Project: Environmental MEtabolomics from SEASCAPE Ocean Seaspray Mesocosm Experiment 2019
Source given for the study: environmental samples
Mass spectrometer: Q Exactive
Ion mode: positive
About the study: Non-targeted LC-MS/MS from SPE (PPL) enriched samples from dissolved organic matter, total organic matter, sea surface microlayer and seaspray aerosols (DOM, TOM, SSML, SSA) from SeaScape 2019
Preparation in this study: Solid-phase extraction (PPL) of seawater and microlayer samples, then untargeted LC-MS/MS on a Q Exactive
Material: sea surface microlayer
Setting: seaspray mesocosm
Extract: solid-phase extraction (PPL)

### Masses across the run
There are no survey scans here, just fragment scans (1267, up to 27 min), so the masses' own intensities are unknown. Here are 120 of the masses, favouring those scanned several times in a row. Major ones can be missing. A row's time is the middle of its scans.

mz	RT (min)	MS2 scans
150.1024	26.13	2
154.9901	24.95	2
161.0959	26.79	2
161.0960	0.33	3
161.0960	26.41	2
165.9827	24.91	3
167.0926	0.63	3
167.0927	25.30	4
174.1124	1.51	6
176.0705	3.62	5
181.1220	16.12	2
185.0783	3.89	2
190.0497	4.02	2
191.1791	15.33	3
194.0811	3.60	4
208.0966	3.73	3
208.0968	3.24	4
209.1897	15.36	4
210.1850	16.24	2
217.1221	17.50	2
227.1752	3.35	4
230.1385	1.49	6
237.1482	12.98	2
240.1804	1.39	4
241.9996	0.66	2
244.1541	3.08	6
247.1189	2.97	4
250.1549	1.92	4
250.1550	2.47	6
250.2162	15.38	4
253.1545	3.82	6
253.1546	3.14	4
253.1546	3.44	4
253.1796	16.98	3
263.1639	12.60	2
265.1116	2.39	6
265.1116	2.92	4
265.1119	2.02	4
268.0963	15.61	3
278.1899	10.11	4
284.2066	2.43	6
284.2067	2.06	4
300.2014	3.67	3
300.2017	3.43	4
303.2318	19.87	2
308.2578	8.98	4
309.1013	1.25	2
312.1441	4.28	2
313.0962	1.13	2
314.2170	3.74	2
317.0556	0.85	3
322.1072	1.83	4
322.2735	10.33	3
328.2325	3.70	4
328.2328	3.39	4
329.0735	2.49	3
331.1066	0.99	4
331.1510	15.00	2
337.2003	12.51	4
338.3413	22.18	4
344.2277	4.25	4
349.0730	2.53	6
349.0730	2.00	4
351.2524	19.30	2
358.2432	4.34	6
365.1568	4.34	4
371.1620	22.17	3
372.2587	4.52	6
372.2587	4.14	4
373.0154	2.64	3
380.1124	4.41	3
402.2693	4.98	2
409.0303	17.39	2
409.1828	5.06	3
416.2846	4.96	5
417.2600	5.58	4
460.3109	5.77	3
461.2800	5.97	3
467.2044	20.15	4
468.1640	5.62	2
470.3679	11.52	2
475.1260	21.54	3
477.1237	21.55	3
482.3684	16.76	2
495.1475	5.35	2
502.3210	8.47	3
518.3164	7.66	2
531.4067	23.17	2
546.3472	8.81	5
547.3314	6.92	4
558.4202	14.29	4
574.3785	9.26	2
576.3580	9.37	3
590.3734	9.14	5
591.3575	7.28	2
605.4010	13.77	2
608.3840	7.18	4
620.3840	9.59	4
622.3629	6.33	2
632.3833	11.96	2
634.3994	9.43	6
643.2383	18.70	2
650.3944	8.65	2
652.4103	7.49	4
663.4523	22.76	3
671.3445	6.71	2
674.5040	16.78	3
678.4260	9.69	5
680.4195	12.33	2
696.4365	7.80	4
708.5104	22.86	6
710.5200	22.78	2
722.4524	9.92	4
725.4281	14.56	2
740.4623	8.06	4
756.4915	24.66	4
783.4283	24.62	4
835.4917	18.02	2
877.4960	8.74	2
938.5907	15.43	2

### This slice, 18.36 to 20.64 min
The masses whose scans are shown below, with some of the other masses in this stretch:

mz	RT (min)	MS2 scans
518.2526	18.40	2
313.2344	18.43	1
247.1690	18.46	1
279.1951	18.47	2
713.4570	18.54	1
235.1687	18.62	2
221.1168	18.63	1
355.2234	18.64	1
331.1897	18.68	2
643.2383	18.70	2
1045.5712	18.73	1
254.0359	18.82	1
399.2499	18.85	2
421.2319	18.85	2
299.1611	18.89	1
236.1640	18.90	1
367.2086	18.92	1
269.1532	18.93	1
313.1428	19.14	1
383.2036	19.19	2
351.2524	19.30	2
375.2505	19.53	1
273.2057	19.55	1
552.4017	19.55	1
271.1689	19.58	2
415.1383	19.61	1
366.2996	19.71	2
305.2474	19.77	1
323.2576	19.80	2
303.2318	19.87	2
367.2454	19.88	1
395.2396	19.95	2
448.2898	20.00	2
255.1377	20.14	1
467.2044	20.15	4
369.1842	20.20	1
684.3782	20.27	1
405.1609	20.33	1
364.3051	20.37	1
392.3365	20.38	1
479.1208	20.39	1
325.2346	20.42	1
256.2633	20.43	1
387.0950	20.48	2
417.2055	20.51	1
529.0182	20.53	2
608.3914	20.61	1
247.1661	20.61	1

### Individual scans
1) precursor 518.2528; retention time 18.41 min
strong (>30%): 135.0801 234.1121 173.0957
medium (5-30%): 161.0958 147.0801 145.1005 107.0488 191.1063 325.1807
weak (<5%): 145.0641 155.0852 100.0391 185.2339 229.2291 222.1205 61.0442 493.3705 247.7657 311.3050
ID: Tentative composition C31H36NO6+.
Possible structures for C31H35NO6 [M+H]+ (probability):
- C=CCc1ccccc1OCC(O)COc1ccc(C(C)(C)c2ccc(OCC3CNC(=O)O3)cc2)cc1 (in silico): 13%
- other: 87%
Assigned peaks:
- m/z 100.0391 C4H6NO2+
- m/z 107.0488 C7H7O+
- m/z 135.0801 C9H11O+
- m/z 145.0641 C10H9O+
- m/z 145.1005 C11H13+
- m/z 147.0801 C10H11O+
- m/z 155.0852 C12H11+
- m/z 161.0958 C11H13O+
- m/z 173.0957 C12H13O+
- m/z 191.1063 C12H15O2+
- m/z 234.1121 C13H16NO3+

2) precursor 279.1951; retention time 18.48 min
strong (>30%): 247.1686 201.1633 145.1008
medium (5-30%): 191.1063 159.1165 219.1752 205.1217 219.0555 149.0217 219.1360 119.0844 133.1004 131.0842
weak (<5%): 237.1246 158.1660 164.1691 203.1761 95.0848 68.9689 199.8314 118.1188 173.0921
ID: The ion is C17H27O3+.
Assigned peaks:
- m/z 119.0844 C9H11+
- m/z 131.0842 C10H11+
- m/z 133.1004 C10H13+
- m/z 145.1008 C11H13+
- m/z 159.1165 C12H15+
- m/z 191.1063 C12H15O2+ (C5H12O lost)
- m/z 201.1633 C15H21+ (C2H6O3 lost)
- m/z 205.1217 C13H17O2+ (C4H10O lost)
- m/z 247.1686 C16H23O2+ (CH4O lost)

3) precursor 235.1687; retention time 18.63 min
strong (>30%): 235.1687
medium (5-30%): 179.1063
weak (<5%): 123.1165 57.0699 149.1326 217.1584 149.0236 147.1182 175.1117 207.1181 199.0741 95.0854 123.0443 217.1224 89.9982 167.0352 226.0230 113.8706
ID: The ion is C15H23O2+.
Assigned peaks:
- m/z 57.0699 C4H9+
- m/z 123.1165 C9H15+
- m/z 149.1326 C11H17+ (C4H6O2 lost)
- m/z 175.1117 C12H15O+ (C3H8O lost)
- m/z 179.1063 C11H15O2+ (C4H8 lost)
- m/z 217.1584 C15H21O+ (H2O lost)
- m/z 235.1687 C15H23O2+ precursor

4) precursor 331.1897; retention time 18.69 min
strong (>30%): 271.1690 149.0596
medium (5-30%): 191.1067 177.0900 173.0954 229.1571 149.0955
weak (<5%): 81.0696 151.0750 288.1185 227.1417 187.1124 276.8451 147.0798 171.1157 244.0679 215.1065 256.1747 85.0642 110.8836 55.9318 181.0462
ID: C20H27O4+; most likely C20H26O4 as [M+H]+. No structure assigned.
Assigned peaks:
- m/z 81.0696 C6H9+
- m/z 149.0596 C9H9O2+
- m/z 149.0955 C10H13O+
- m/z 151.0750 C9H11O2+
- m/z 173.0954 C12H13O+
- m/z 177.0900 C11H13O2+
- m/z 191.1067 C12H15O2+
- m/z 271.1690 C18H23O2+ (C2H4O2 lost)

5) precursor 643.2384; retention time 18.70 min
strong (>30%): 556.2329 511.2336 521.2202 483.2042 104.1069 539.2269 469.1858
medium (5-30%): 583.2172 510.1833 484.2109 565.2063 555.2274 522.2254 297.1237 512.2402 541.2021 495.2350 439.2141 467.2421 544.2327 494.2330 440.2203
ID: C34H35N4O9+; most likely C34H34N4O9 as [M+H]+. No structure assigned.
Assigned peaks:
- m/z 104.1069 C5H14NO+
- m/z 297.1237 C17H17N2O3+
- m/z 439.2141 C29H29NO3+•
- m/z 440.2203 C29H30NO3+
- m/z 483.2042 C33H27N2O2+
- m/z 484.2109 C30H30NO5+
- m/z 494.2330 C32H32NO4+
- m/z 511.2336 C30H31N4O4+
- m/z 521.2202 C33H31NO5+•
- m/z 541.2021 C27H31N3O9+•
- m/z 544.2327 C32H34NO7+ (C2HN3O2 lost)
- m/z 556.2329 C33H34NO7+ (CHN3O2 lost)
- m/z 565.2063 C32H29N4O6+ (C2H6O3 lost)
- m/z 583.2172 C32H31N4O7+ (C2H4O2 lost)

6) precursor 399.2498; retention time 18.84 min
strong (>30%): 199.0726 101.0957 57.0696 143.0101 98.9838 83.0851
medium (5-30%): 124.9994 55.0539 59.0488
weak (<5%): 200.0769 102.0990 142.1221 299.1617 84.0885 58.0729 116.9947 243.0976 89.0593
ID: C18H39O7P, seen as [M+H]+. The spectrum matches Tri(butoxyethyl)phosphate, CCCCOCCOP(=O)(OCCOCCCC)OCCOCCCC (MSI level 2). (Organic acids and derivatives > Organic phosphoric acids and derivatives).
Assigned peaks:
- m/z 55.0539 C4H7+
- m/z 57.0696 C4H9+
- m/z 59.0488 C3H7O+
- m/z 83.0851 C6H11+
- m/z 89.0593 C4H9O2+
- m/z 98.9838 H4O4P+
- m/z 101.0957 C6H13O+
- m/z 124.9994 C2H6O4P+
- m/z 143.0101 C2H8O5P+
- m/z 199.0726 C6H16O5P+
- m/z 299.1617 C12H28O6P+

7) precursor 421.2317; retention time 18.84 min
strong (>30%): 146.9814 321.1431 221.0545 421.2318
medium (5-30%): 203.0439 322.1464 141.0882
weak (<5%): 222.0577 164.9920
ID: Appears at about the same time as scan 6, and the two masses fit one molecule, C18H39O7P, as [M+H]+ there and [M+Na]+ here. So this ion is probably C18H39NaO7P+.
Possible structures for C18H39O7P [M+Na]+ (probability):
- Tri(butoxyethyl)phosphate, CCCCOCCOP(=O)(OCCOCCCC)OCCOCCCC: 17%
- other: 83%
Assigned peaks:
- m/z 141.0882 C6H14NaO2+
- m/z 146.9814 C2H5NaO4P+
- m/z 203.0439 C6H13NaO4P+
- m/z 221.0545 C6H15NaO5P+
- m/z 321.1431 C12H27NaO6P+
- m/z 421.2318 C18H39NaO7P+ precursor

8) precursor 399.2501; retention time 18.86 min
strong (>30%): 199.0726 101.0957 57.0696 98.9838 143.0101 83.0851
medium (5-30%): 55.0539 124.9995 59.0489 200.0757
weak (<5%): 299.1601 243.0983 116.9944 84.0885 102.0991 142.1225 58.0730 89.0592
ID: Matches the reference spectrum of Tri(butoxyethyl)phosphate. Formula C18H39O7P, ion [M+H]+, structure CCCCOCCOP(=O)(OCCOCCCC)OCCOCCCC. Class: Organic acids and derivatives > Organic phosphoric acids and derivatives.
Assigned peaks:
- m/z 55.0539 C4H7+
- m/z 57.0696 C4H9+
- m/z 59.0489 C3H7O+
- m/z 83.0851 C6H11+
- m/z 89.0592 C4H9O2+
- m/z 98.9838 H4O4P+
- m/z 101.0957 C6H13O+
- m/z 124.9995 C2H6O4P+
- m/z 143.0101 C2H8O5P+
- m/z 199.0726 C6H16O5P+
- m/z 243.0983 C8H20O6P+
- m/z 299.1601 C12H28O6P+

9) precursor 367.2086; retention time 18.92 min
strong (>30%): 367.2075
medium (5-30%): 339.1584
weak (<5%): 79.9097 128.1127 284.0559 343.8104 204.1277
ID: The ion is C18H32NaO6+. This ion alone may not settle the call.

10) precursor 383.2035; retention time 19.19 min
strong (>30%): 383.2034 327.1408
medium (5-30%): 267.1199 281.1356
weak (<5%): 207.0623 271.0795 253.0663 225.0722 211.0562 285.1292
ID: [M+Na]+ of C18H32O7, probably Tributyl citrate, CCCCOC(=O)CC(O)(CC(=O)OCCCC)C(=O)OCCCC. Likely class: Carboxylic acids and derivatives.
Possible structures for C18H32O7 [M+Na]+ (probability):
- Tributyl citrate, CCCCOC(=O)CC(O)(CC(=O)OCCCC)C(=O)OCCCC: 88%
- tris(2-methylpropyl) 2-hydroxypropane-1,2,3-tricarboxylate, CC(C)COC(=O)CC(O)(CC(=O)OCC(C)C)C(=O)OCC(C)C: 6%
- other: 6%
Assigned peaks:
- m/z 207.0623 C9H12NaO4+
- m/z 225.0722 C9H14NaO5+
- m/z 267.1199 C12H20NaO5+
- m/z 281.1356 C13H22NaO5+
- m/z 327.1408 C14H24NaO7+ (C4H8 lost)
- m/z 383.2034 C18H32NaO7+ precursor

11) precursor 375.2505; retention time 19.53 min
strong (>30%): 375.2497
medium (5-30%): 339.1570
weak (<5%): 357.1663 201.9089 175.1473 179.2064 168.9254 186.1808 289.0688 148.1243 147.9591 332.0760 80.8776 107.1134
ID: Tentative composition C21H36NaO4+. A better scan would help confirm this.

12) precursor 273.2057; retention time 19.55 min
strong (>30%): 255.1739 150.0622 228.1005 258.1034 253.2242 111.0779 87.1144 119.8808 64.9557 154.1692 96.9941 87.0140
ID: The ion is C15H29O4+. A better scan would help confirm this.

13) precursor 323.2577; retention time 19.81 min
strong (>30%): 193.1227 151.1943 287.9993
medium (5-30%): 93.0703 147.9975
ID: Tentative composition C20H35O3+.
Assigned peaks:
- m/z 93.0703 C7H9+
- m/z 193.1227 C12H17O2+

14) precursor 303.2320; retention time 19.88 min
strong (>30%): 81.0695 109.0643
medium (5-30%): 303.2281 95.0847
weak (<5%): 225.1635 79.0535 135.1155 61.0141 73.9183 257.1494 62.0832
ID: The ion is C20H31O2+.
Assigned peaks:
- m/z 81.0695 C6H9+
- m/z 95.0847 C7H11+
- m/z 109.0643 C7H9O+
- m/z 303.2281 C20H31O2+ precursor

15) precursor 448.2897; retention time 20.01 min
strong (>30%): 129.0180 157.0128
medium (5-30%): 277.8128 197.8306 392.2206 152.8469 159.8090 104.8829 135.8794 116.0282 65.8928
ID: Tentative composition C22H42NO8+.
Possible structures for C22H38O8 [M+NH4]+ (probability):
- 2-(2-hexadecanoyloxy-2-oxoethyl)-2-hydroxybutanedioic acid, CCCCCCCCCCCCCCCC(=O)OC(=O)CC(O)(CC(=O)O)C(=O)O: 20%
- 2-(2-acetyloxy-2-oxoethyl)-2-tetradecoxybutanedioic acid, CCCCCCCCCCCCCCOC(CC(=O)O)(CC(=O)OC(C)=O)C(=O)O: 7%
- other: 73%
Assigned peaks:
- m/z 129.0180 C5H5O4+
- m/z 157.0128 C6H5O5+

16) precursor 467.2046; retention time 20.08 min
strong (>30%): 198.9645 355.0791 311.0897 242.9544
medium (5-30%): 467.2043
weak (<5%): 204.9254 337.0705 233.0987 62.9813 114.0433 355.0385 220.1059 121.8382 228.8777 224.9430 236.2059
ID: Ranked ion formulas (unconfirmed): C19H35N2O9S+ 0.50.

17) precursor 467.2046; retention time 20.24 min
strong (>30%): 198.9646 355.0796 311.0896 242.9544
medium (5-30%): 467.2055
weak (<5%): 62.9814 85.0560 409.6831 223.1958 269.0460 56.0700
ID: Ranked ion formulas (unconfirmed): C19H35N2O9S+ 0.52. Assuming C19H35N2O9S+: assigned product ions: 355.0796 C11H19N2O9S+, 311.0896 C10H19N2O7S+, 242.9544 C3H3N2O9S+, 198.9646 C2H3N2O7S+.

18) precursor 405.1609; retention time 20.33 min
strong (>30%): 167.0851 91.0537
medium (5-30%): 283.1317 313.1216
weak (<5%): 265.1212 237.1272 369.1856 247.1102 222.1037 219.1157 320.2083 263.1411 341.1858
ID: Low-mass fragments fit 91.0537 C7H7+. Commonly read as 91.0537 (benzyl or tropylium), though other structures fit. Ranked ion formulas (unconfirmed): C25H26O3P+ 0.12.

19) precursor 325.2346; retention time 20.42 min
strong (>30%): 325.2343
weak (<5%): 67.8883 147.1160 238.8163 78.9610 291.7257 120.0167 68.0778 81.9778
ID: Tentative composition C17H34NaO4+. A better scan would help confirm this.

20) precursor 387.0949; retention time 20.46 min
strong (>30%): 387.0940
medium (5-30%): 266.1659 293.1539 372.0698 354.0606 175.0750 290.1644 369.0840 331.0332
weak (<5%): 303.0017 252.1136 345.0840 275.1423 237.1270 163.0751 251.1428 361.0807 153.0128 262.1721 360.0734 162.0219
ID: C21H24BrO2+; most likely C21H23BrO2 as [M+H]+. No structure assigned.
Assigned peaks:
- m/z 163.0751 C10H11O2+
- m/z 175.0750 C11H11O2+
- m/z 237.1270 C17H17O+
- m/z 251.1428 C18H19O+
- m/z 252.1136 C17H16O2+•
- m/z 266.1659 C19H22O+•
- m/z 275.1423 C20H19O+
- m/z 293.1539 C20H21O2+ (CH3Br lost)
- m/z 303.0017 C15H12BrO2+ (C6H12 lost)
- m/z 331.0332 C17H16BrO2+ (C4H8 lost)
- m/z 345.0840 C19H22BrO+ (C2H2O lost)
- m/z 354.0606 C20H19BrO+•
- m/z 369.0840 C21H22BrO+ (H2O lost)
- m/z 372.0698 C20H21BrO2+•
- m/z 387.0940 C21H24BrO2+ precursor

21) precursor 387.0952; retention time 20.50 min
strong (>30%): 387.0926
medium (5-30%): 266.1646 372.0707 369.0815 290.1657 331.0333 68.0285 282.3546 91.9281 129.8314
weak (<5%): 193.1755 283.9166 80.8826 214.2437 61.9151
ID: Tentative composition C21H24BrO2+. A better scan would help confirm this.

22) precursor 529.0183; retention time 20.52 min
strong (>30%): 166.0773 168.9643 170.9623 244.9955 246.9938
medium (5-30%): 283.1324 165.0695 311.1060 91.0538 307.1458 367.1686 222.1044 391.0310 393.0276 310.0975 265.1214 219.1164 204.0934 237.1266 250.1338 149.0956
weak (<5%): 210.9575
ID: Low-mass fragments fit 149.0956 C10H13O+, 91.0538 C7H7+.

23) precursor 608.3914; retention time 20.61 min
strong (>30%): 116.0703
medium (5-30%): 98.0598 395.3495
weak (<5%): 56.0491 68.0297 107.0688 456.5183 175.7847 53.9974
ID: Ranked ion formulas (unconfirmed): C30H59NO9P+ 0.74. The first would be C30H58NO9P as [M+H]+. Assuming C30H59NO9P+: fragments: 395.3495 C25H47O3+, 116.0703 C5H10NO2+, 98.0598 C5H8NO+, 56.0491 C3H6N+.

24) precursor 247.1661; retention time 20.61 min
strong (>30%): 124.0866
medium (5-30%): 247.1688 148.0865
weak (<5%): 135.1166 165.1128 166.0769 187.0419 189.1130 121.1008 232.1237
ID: Tentative composition C12H19N6+.
Assigned peaks:
- m/z 124.0866 C6H10N3+
- m/z 148.0865 C8H10N3+ (C4H9N3 lost)
- m/z 247.1688 C12H19N6+ precursor

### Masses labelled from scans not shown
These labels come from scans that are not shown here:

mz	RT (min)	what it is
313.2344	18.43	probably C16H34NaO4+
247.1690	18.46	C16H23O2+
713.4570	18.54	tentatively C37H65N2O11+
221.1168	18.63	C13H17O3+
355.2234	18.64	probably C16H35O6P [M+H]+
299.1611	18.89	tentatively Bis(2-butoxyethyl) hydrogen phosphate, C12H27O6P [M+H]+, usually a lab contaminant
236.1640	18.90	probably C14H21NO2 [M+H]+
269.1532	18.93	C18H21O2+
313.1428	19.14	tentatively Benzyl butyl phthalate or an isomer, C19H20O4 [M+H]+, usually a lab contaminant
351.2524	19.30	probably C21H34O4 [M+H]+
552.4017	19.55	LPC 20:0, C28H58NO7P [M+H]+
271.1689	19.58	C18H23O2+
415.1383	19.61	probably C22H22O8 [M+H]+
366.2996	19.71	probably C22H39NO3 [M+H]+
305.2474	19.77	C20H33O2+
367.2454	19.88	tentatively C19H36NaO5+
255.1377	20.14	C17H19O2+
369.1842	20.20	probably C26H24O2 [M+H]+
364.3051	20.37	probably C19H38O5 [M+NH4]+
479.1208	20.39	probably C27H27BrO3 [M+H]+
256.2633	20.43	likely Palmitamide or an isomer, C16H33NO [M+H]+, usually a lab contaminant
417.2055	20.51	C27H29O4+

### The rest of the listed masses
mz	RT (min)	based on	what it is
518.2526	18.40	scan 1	tentatively C31H36NO6+
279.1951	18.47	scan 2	C17H27O3+
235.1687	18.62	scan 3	C15H23O2+
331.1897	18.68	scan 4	probably C20H26O4 [M+H]+
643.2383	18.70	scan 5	probably C34H34N4O9 [M+H]+
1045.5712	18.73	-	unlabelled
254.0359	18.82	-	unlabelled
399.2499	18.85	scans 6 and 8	putatively Tri(butoxyethyl)phosphate, C18H39O7P [M+H]+, usually a lab contaminant
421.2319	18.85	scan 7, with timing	probably [M+Na]+ of the molecule that gives 399.2499 (putatively Tri(butoxyethyl)phosphate), usually a lab contaminant
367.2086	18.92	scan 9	probably C18H32NaO6+
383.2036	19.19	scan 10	likely Tributyl citrate, C18H32O7 [M+Na]+, usually a lab contaminant
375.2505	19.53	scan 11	tentatively C21H36NaO4+
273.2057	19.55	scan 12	probably C15H29O4+
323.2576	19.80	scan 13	tentatively C20H35O3+
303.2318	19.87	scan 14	C20H31O2+
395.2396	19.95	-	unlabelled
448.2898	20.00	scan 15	tentatively C22H42NO8+
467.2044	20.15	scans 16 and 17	unlabelled
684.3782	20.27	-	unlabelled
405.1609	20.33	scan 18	unlabelled
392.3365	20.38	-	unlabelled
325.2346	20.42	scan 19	tentatively C17H34NaO4+
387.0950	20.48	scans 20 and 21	probably C21H23BrO2 [M+H]+
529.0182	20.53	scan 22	unlabelled
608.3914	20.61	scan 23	unlabelled
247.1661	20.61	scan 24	tentatively C12H19N6+

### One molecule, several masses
- At 18.85 min, 2 masses probably come from one molecule, putatively Tri(butoxyethyl)phosphate (C18H39O7P), usually a lab contaminant: 399.2499 [M+H]+ and 421.2319 [M+Na]+.